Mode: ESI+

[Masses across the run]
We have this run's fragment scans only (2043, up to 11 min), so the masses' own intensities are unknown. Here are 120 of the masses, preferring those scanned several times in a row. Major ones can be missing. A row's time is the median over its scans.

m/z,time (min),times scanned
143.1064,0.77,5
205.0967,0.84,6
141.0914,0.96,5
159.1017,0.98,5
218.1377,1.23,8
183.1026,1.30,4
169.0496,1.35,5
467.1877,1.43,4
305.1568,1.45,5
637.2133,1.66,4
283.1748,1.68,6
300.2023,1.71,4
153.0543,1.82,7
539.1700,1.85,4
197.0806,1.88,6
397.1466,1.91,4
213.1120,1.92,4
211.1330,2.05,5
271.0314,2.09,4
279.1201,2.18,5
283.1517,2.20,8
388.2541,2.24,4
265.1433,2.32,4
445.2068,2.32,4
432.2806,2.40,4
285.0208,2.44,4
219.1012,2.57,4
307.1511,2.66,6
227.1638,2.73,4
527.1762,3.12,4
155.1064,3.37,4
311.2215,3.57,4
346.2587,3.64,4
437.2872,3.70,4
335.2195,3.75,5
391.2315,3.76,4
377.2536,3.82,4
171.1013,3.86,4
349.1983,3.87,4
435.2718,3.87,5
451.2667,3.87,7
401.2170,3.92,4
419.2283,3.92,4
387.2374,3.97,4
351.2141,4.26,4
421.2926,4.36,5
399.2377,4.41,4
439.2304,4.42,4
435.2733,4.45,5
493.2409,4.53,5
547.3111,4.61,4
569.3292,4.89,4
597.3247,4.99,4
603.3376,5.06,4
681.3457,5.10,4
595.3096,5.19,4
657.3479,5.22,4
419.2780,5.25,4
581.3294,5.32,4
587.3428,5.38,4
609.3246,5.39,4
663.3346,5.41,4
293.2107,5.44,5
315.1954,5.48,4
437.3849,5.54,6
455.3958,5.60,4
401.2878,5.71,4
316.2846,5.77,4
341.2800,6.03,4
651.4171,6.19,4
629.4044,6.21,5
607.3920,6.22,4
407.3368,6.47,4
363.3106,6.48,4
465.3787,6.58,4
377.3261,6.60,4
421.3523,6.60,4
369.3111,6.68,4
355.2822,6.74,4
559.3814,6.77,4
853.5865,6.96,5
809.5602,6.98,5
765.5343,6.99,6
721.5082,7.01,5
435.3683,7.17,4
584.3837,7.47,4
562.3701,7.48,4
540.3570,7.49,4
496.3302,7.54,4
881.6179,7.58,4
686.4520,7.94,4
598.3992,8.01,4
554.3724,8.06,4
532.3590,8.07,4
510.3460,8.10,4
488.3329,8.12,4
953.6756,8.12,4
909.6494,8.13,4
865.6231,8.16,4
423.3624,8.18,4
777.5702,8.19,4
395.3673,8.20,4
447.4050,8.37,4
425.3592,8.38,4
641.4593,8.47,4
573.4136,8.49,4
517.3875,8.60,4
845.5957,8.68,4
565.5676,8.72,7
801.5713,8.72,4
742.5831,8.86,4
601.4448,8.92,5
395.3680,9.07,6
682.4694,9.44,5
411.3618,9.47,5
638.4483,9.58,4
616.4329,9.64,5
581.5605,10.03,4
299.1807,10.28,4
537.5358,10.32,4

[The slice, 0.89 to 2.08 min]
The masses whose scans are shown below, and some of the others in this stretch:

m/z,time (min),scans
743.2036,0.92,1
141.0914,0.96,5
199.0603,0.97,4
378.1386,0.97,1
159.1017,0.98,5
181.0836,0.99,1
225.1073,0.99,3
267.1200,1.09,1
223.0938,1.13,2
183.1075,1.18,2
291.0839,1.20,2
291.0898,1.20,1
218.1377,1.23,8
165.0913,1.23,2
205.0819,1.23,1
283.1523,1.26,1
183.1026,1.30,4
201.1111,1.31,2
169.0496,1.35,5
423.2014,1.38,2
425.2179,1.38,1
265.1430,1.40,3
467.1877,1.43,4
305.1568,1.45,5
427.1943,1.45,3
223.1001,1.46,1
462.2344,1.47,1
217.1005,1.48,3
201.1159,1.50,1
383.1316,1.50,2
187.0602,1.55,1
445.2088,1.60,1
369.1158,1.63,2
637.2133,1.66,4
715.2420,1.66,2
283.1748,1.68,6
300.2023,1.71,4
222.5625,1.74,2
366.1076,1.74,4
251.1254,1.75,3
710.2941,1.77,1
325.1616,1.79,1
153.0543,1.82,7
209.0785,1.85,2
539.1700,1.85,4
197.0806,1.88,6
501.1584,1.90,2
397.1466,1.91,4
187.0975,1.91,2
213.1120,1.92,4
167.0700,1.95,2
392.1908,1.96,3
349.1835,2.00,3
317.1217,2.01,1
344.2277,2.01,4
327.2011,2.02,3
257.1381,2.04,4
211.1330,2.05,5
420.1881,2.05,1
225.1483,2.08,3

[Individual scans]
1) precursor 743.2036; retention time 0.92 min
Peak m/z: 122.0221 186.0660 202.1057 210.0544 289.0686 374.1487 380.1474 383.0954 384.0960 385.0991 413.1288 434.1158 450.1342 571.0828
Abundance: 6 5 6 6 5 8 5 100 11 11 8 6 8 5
Tentative composition C30H40NaO20+. A better scan would help confirm this.
Peak assignments:
- 289.0686: C13H14NaO6+
- 413.1288: C15H25O13+

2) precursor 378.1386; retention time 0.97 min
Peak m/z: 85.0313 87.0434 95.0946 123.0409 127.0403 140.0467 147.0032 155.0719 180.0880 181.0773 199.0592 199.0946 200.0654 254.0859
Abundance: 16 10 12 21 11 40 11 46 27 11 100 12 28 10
The ion is C15H24NO10+.
Peak assignments:
- 87.0434: C4H7O2+
- 140.0467: C7H8O3+•
- 155.0719: C11H9N+•
- 199.0592: C9H11O5+
- 254.0859: C8H16NO8+

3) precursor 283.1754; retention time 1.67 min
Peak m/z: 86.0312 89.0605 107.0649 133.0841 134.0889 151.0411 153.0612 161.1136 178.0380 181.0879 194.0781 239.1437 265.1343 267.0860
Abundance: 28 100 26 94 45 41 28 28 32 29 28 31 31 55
[M+H]+ of C12H26O7; best candidate, uncertain: Hexaethylene glycol, OCCOCCOCCOCCOCCOCCO.

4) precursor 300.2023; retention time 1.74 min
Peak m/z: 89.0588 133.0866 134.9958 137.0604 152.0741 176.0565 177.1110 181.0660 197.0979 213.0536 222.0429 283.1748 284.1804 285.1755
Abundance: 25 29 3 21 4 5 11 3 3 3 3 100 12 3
Comes out with scan 3, and the two masses fit one molecule, C12H26O7, as [M+H]+ there and [M+NH4]+ here. [M+NH4]+ of C12H26O7; best candidate, uncertain: Hexaethylene glycol, OCCOCCOCCOCCOCCOCCO. A better scan would help confirm this.
Peak assignments:
- 89.0588: C4H9O2+
- 133.0866: C6H13O3+
- 137.0604: C8H9O2+
- 283.1748: C12H27O7+ (loss of NH3)
Chance of each structure for C12H26O7 [M+NH4]+:
- 0.51 Hexaethylene glycol, OCCOCCOCCOCCOCCOCCO
- 0.49 not listed

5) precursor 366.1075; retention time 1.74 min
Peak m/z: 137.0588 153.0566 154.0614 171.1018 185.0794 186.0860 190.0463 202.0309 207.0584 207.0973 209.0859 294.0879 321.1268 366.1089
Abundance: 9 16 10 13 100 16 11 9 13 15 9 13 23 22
Fragments with one fitting formula: 171.1018 C9H15O3+.

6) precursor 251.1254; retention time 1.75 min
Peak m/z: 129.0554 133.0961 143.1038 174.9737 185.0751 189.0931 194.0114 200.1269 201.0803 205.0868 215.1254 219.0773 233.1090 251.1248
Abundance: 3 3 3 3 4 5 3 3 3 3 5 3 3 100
Tentative composition C12H20NaO4+. A better scan would help confirm this.

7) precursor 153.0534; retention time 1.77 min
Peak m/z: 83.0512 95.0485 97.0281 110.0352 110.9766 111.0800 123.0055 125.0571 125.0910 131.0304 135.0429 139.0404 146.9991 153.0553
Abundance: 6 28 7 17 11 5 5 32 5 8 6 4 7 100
Mass differences fit H2O to 135.0429. Fragments with one fitting formula: 97.0281 C5H5O2+.

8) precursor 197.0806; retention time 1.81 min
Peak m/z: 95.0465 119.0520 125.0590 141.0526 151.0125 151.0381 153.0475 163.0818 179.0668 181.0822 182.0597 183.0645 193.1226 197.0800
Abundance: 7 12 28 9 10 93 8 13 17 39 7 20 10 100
C10H13O4+; most likely C10H12O4 as [M+H]+. No structure assigned. A better scan would help confirm this.
Peak assignments:
- 125.0590: C7H9O2+ (loss of C3H4O2)
- 151.0381: C8H7O3+ (loss of C2H6O)
- 183.0645: C9H11O4+ (loss of CH2)
- 197.0800: C10H13O4+ precursor

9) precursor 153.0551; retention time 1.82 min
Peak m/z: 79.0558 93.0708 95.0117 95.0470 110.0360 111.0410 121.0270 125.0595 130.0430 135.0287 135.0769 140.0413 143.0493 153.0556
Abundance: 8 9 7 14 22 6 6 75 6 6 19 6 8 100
C8H9O3+; most likely C8H8O3 as [M+H]+. No structure assigned. A better scan would help confirm this.
Peak assignments:
- 95.0117: C5H3O2+ (loss of C3H6O)
- 110.0360: C6H6O2+•
- 125.0595: C7H9O2+ (loss of CO)
- 153.0556: C8H9O3+ precursor

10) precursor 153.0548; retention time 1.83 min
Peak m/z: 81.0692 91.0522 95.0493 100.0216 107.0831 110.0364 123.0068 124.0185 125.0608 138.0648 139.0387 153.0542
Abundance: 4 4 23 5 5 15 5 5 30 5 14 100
The ion is C8H9O3+. Possibly formed in the source.
Peak assignments:
- 81.0692: C6H9+ (loss of C2O3)
- 95.0493: C6H7O+ (loss of C2H2O2)
- 110.0364: C6H6O2+•
- 139.0387: C7H7O3+ (loss of CH2)
- 153.0542: C8H9O3+ precursor

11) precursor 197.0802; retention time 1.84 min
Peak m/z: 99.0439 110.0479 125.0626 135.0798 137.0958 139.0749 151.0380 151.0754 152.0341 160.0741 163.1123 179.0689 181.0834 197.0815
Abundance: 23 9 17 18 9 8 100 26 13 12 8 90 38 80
C10H13O4+; most likely C10H12O4 as [M+H]+. No structure assigned.

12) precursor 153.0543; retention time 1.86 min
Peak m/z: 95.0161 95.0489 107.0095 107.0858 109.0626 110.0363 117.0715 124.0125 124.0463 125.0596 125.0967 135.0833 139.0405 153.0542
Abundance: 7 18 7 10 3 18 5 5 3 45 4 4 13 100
C8H9O3+; most likely C8H8O3 as [M+H]+. No structure assigned. A better scan would help confirm this.
Peak assignments:
- 95.0489: C6H7O+ (loss of C2H2O2)
- 110.0363: C6H6O2+•
- 125.0596: C7H9O2+ (loss of CO)
- 153.0542: C8H9O3+ precursor
Chance of each structure for C8H8O3 [M+H]+:
- 0.26 Ortho-Vanillin, COc1cccc(C=O)c1O
- 0.03 Cc1cc2ooc2c(C)c1O
- 0.03 2-Hydroxy-5-methoxybenzaldehyde, COc1ccc(O)c(C=O)c1
- 0.68 not listed

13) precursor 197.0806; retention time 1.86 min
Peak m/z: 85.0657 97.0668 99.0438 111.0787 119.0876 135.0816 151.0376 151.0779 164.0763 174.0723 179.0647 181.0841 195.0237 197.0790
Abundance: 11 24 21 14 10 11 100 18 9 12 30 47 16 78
Mass differences fit C2H6O to 151.0376. Fragments with one fitting formula: 99.0438 C5H7O2+.

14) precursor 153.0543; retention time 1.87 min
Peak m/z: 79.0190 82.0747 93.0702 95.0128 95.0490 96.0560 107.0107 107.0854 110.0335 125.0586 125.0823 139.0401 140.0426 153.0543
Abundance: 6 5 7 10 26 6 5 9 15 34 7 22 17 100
The ion is C8H9O3+. Possibly formed in the source.

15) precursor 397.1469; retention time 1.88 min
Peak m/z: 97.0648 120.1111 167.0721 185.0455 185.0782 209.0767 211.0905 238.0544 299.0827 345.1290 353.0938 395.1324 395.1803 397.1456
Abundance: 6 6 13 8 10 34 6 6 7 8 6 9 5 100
Tentative composition C17H26NaO9+. A better scan would help confirm this.

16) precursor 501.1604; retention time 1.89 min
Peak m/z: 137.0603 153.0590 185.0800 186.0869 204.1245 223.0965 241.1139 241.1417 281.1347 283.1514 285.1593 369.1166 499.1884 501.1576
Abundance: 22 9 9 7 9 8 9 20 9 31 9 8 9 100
Tentative composition C20H30NaO13+. A better scan would help confirm this.

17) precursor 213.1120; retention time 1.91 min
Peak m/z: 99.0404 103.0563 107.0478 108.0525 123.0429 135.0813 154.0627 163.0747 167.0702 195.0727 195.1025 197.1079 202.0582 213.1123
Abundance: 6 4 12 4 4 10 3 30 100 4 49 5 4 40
[M+H]+ of C11H16O4; best candidate, uncertain: 4-(3-hydroxypropyl)-2,6-dimethoxyphenol, COc1cc(CCCO)cc(OC)c1O. Likely class: Phenols.
Peak assignments:
- 123.0429: C7H7O2+ (loss of C4H10O2)
- 163.0747: C10H11O2+
- 167.0702: C9H11O3+ (loss of C2H6O)
- 213.1123: C11H17O4+ precursor
Chance of each structure for C11H16O4 [M+H]+:
- 0.55 4-(3-hydroxypropyl)-2,6-dimethoxyphenol, COc1cc(CCCO)cc(OC)c1O
- 0.45 not listed

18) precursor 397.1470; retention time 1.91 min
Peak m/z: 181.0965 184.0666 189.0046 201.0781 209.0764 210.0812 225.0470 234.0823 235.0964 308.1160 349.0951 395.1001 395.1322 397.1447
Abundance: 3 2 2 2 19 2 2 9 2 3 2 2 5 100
Tentative composition C17H26NaO9+. A better scan would help confirm this.

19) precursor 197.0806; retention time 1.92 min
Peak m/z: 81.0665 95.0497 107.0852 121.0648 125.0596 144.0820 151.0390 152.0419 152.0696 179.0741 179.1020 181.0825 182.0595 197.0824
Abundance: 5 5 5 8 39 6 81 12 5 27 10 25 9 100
Mass differences fit C2H6O to 151.0390. Fragments with one fitting formula: 125.0596 C7H9O2+, 121.0648 C8H9O+, 107.0852 C8H11+, 95.0497 C6H7O+.

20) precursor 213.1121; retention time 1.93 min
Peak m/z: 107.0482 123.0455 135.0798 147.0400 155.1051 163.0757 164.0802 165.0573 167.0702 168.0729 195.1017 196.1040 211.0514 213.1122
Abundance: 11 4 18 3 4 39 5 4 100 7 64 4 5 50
[M+H]+ of C11H16O4; best candidate, uncertain: 4-(3-hydroxypropyl)-2,6-dimethoxyphenol, COc1cc(CCCO)cc(OC)c1O.
Peak assignments:
- 107.0482: C7H7O+
- 135.0798: C9H11O+ (loss of C2H6O3)
- 163.0757: C10H11O2+
- 167.0702: C9H11O3+ (loss of C2H6O)
- 195.1017: C11H15O3+ (loss of H2O)
- 213.1122: C11H17O4+ precursor
Chance of each structure for C11H16O4 [M+H]+:
- 0.65 4-(3-hydroxypropyl)-2,6-dimethoxyphenol, COc1cc(CCCO)cc(OC)c1O
- 0.35 not listed

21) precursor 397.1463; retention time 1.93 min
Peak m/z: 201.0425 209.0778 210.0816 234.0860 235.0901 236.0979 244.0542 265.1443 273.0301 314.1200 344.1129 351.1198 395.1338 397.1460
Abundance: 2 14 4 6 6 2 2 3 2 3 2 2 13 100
Tentative composition C17H26NaO9+. A better scan would help confirm this.

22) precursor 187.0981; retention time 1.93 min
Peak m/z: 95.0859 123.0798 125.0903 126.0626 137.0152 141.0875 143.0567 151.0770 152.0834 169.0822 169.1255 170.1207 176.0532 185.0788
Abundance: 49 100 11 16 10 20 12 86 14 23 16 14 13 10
Mass differences fit 2 H2O to 151.0770. Fragments with one fitting formula: 95.0859 C7H11+.

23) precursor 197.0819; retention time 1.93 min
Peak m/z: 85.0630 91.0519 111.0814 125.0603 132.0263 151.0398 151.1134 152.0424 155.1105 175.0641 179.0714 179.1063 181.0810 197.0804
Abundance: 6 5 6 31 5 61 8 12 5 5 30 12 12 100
Tentative composition C10H13O4+. A better scan would help confirm this.

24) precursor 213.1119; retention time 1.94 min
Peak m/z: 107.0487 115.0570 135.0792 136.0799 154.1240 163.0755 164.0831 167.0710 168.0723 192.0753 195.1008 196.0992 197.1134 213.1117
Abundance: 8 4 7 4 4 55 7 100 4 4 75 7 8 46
Tentative composition C11H17O4+. Likely class: Phenols.
Peak assignments:
- 107.0487: C7H7O+
- 163.0755: C10H11O2+
- 195.1008: C11H15O3+ (loss of H2O)
- 213.1117: C11H17O4+ precursor

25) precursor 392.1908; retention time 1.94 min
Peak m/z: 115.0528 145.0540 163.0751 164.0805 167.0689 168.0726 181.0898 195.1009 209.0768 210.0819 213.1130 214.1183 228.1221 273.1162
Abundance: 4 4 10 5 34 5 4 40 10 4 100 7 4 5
C17H30NO9+; most likely C17H26O9 as [M+NH4]+. No structure assigned.

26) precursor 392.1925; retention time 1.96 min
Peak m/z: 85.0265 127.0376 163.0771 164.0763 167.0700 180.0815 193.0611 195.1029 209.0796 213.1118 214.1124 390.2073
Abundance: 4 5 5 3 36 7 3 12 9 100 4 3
C17H30NO9+; most likely C17H26O9 as [M+NH4]+. No structure assigned. A better scan would help confirm this.
Peak assignments:
- 167.0700: C9H11O3+
- 209.0796: C11H13O4+
- 213.1118: C11H17O4+

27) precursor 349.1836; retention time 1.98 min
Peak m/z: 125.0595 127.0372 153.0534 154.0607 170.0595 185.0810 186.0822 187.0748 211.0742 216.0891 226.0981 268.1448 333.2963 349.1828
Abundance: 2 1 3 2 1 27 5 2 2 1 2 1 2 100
[M+Na]+ of C14H30O8; a weak lead is heptaethylene glycol, OCCOCCOCCOCCOCCOCCOCCO or something close to it. This ion alone may not settle the call.
Peak assignments:
- 125.0595: C7H9O2+
- 127.0372: C4H8NaO3+
- 153.0534: C8H9O3+
- 185.0810: C9H13O4+
- 349.1828: C14H30NaO8+ precursor

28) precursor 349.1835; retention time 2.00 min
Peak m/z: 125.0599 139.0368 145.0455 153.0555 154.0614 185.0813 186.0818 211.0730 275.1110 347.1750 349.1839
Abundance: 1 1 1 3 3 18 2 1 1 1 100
[M+Na]+ of C14H30O8; best candidate, uncertain: heptaethylene glycol, OCCOCCOCCOCCOCCOCCOCCO. This ion alone may not settle the call.
Peak assignments:
- 125.0599: C7H9O2+
- 154.0614: C8H10O3+•
- 185.0813: C9H13O4+
- 349.1839: C14H30NaO8+ precursor

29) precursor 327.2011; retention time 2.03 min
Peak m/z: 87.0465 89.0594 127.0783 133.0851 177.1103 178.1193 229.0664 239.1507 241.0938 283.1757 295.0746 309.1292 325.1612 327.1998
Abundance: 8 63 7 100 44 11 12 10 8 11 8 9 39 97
Appears at about the same time as scan 27, and together they fit one molecule, C14H30O8, as [M+Na]+ there and [M+H]+ here. [M+H]+ of C14H30O8; best candidate, uncertain: heptaethylene glycol, OCCOCCOCCOCCOCCOCCOCCO. Likely class: Organooxygen compounds.
Peak assignments:
- 89.0594: C4H9O2+
- 133.0851: C6H13O3+
- 283.1757: C12H27O7+ (loss of C2H4O)
- 327.1998: C14H31O8+ precursor
Chance of each structure for C14H30O8 [M+H]+:
- 0.66 heptaethylene glycol, OCCOCCOCCOCCOCCOCCOCCO
- 0.34 not listed

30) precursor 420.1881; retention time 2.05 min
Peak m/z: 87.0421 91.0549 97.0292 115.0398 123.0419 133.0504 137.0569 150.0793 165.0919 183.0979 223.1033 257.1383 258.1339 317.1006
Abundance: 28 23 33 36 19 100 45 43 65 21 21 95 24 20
Mass differences fit C6H10O5 to 258.1339.

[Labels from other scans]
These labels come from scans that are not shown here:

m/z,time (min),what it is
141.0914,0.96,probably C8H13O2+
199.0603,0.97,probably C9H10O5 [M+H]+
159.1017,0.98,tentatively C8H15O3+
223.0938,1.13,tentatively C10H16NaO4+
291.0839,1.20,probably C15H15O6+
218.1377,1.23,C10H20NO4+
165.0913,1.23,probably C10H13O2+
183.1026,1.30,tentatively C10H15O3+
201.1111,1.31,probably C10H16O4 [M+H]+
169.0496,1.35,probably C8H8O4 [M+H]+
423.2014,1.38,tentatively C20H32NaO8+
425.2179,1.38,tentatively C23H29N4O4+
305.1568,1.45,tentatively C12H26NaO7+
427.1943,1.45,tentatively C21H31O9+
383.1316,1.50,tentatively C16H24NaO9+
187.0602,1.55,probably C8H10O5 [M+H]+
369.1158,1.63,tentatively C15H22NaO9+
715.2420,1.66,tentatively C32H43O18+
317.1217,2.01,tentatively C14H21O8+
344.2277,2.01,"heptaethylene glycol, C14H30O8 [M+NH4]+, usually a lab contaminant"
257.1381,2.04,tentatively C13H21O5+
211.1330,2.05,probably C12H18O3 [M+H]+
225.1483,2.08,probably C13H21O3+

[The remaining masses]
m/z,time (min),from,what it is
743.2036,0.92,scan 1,tentatively C30H40NaO20+
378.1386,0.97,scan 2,C15H24NO10+
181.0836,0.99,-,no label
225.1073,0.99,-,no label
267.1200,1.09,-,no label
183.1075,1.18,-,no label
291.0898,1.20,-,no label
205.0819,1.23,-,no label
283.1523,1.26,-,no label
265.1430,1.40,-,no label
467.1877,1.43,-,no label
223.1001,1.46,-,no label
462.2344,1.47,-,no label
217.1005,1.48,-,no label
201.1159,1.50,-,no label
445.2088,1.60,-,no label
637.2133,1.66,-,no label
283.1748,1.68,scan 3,"tentatively Hexaethylene glycol, C12H26O7 [M+H]+, usually a lab contaminant"
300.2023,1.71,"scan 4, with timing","probably [M+NH4]+ of the molecule that gives 283.1748 (tentatively Hexaethylene glycol), usually a lab contaminant"
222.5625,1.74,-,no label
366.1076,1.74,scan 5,no label
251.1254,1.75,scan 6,tentatively C12H20NaO4+
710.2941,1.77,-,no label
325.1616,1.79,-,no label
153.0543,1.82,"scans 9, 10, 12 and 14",probably C8H8O3 [M+H]+
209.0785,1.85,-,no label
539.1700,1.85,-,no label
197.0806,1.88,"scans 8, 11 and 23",probably C10H12O4 [M+H]+
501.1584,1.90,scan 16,tentatively C20H30NaO13+
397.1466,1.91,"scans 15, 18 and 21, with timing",probably [M+Na]+ of the molecule that gives 392.1908 (C17H26O9)
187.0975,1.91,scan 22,no label
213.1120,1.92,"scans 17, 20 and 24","tentatively 4-(3-hydroxypropyl)-2,6-dimethoxyphenol, C11H16O4 [M+H]+"
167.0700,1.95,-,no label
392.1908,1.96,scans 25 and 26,probably C17H26O9 [M+NH4]+
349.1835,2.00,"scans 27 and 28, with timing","probably [M+Na]+ of the molecule that gives 344.2277 (heptaethylene glycol), usually a lab contaminant"
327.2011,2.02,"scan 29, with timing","probably [M+H]+ of the molecule that gives 344.2277 (heptaethylene glycol), usually a lab contaminant"
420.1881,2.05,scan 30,no label

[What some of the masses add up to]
- At 1.68 min, 2 masses probably come from one molecule, tentatively Hexaethylene glycol (C12H26O7), usually a lab contaminant: 283.1748 [M+H]+ and 300.2023 [M+NH4]+.
- At 1.96 min, 2 masses probably come from one molecule, C17H26O9: 392.1908 [M+NH4]+ and 397.1466 [M+Na]+.
- At 2.01 min, 3 masses probably come from one molecule, heptaethylene glycol (C14H30O8), usually a lab contaminant: 344.2277 [M+NH4]+, 327.2011 [M+H]+ and 349.1835 [M+Na]+.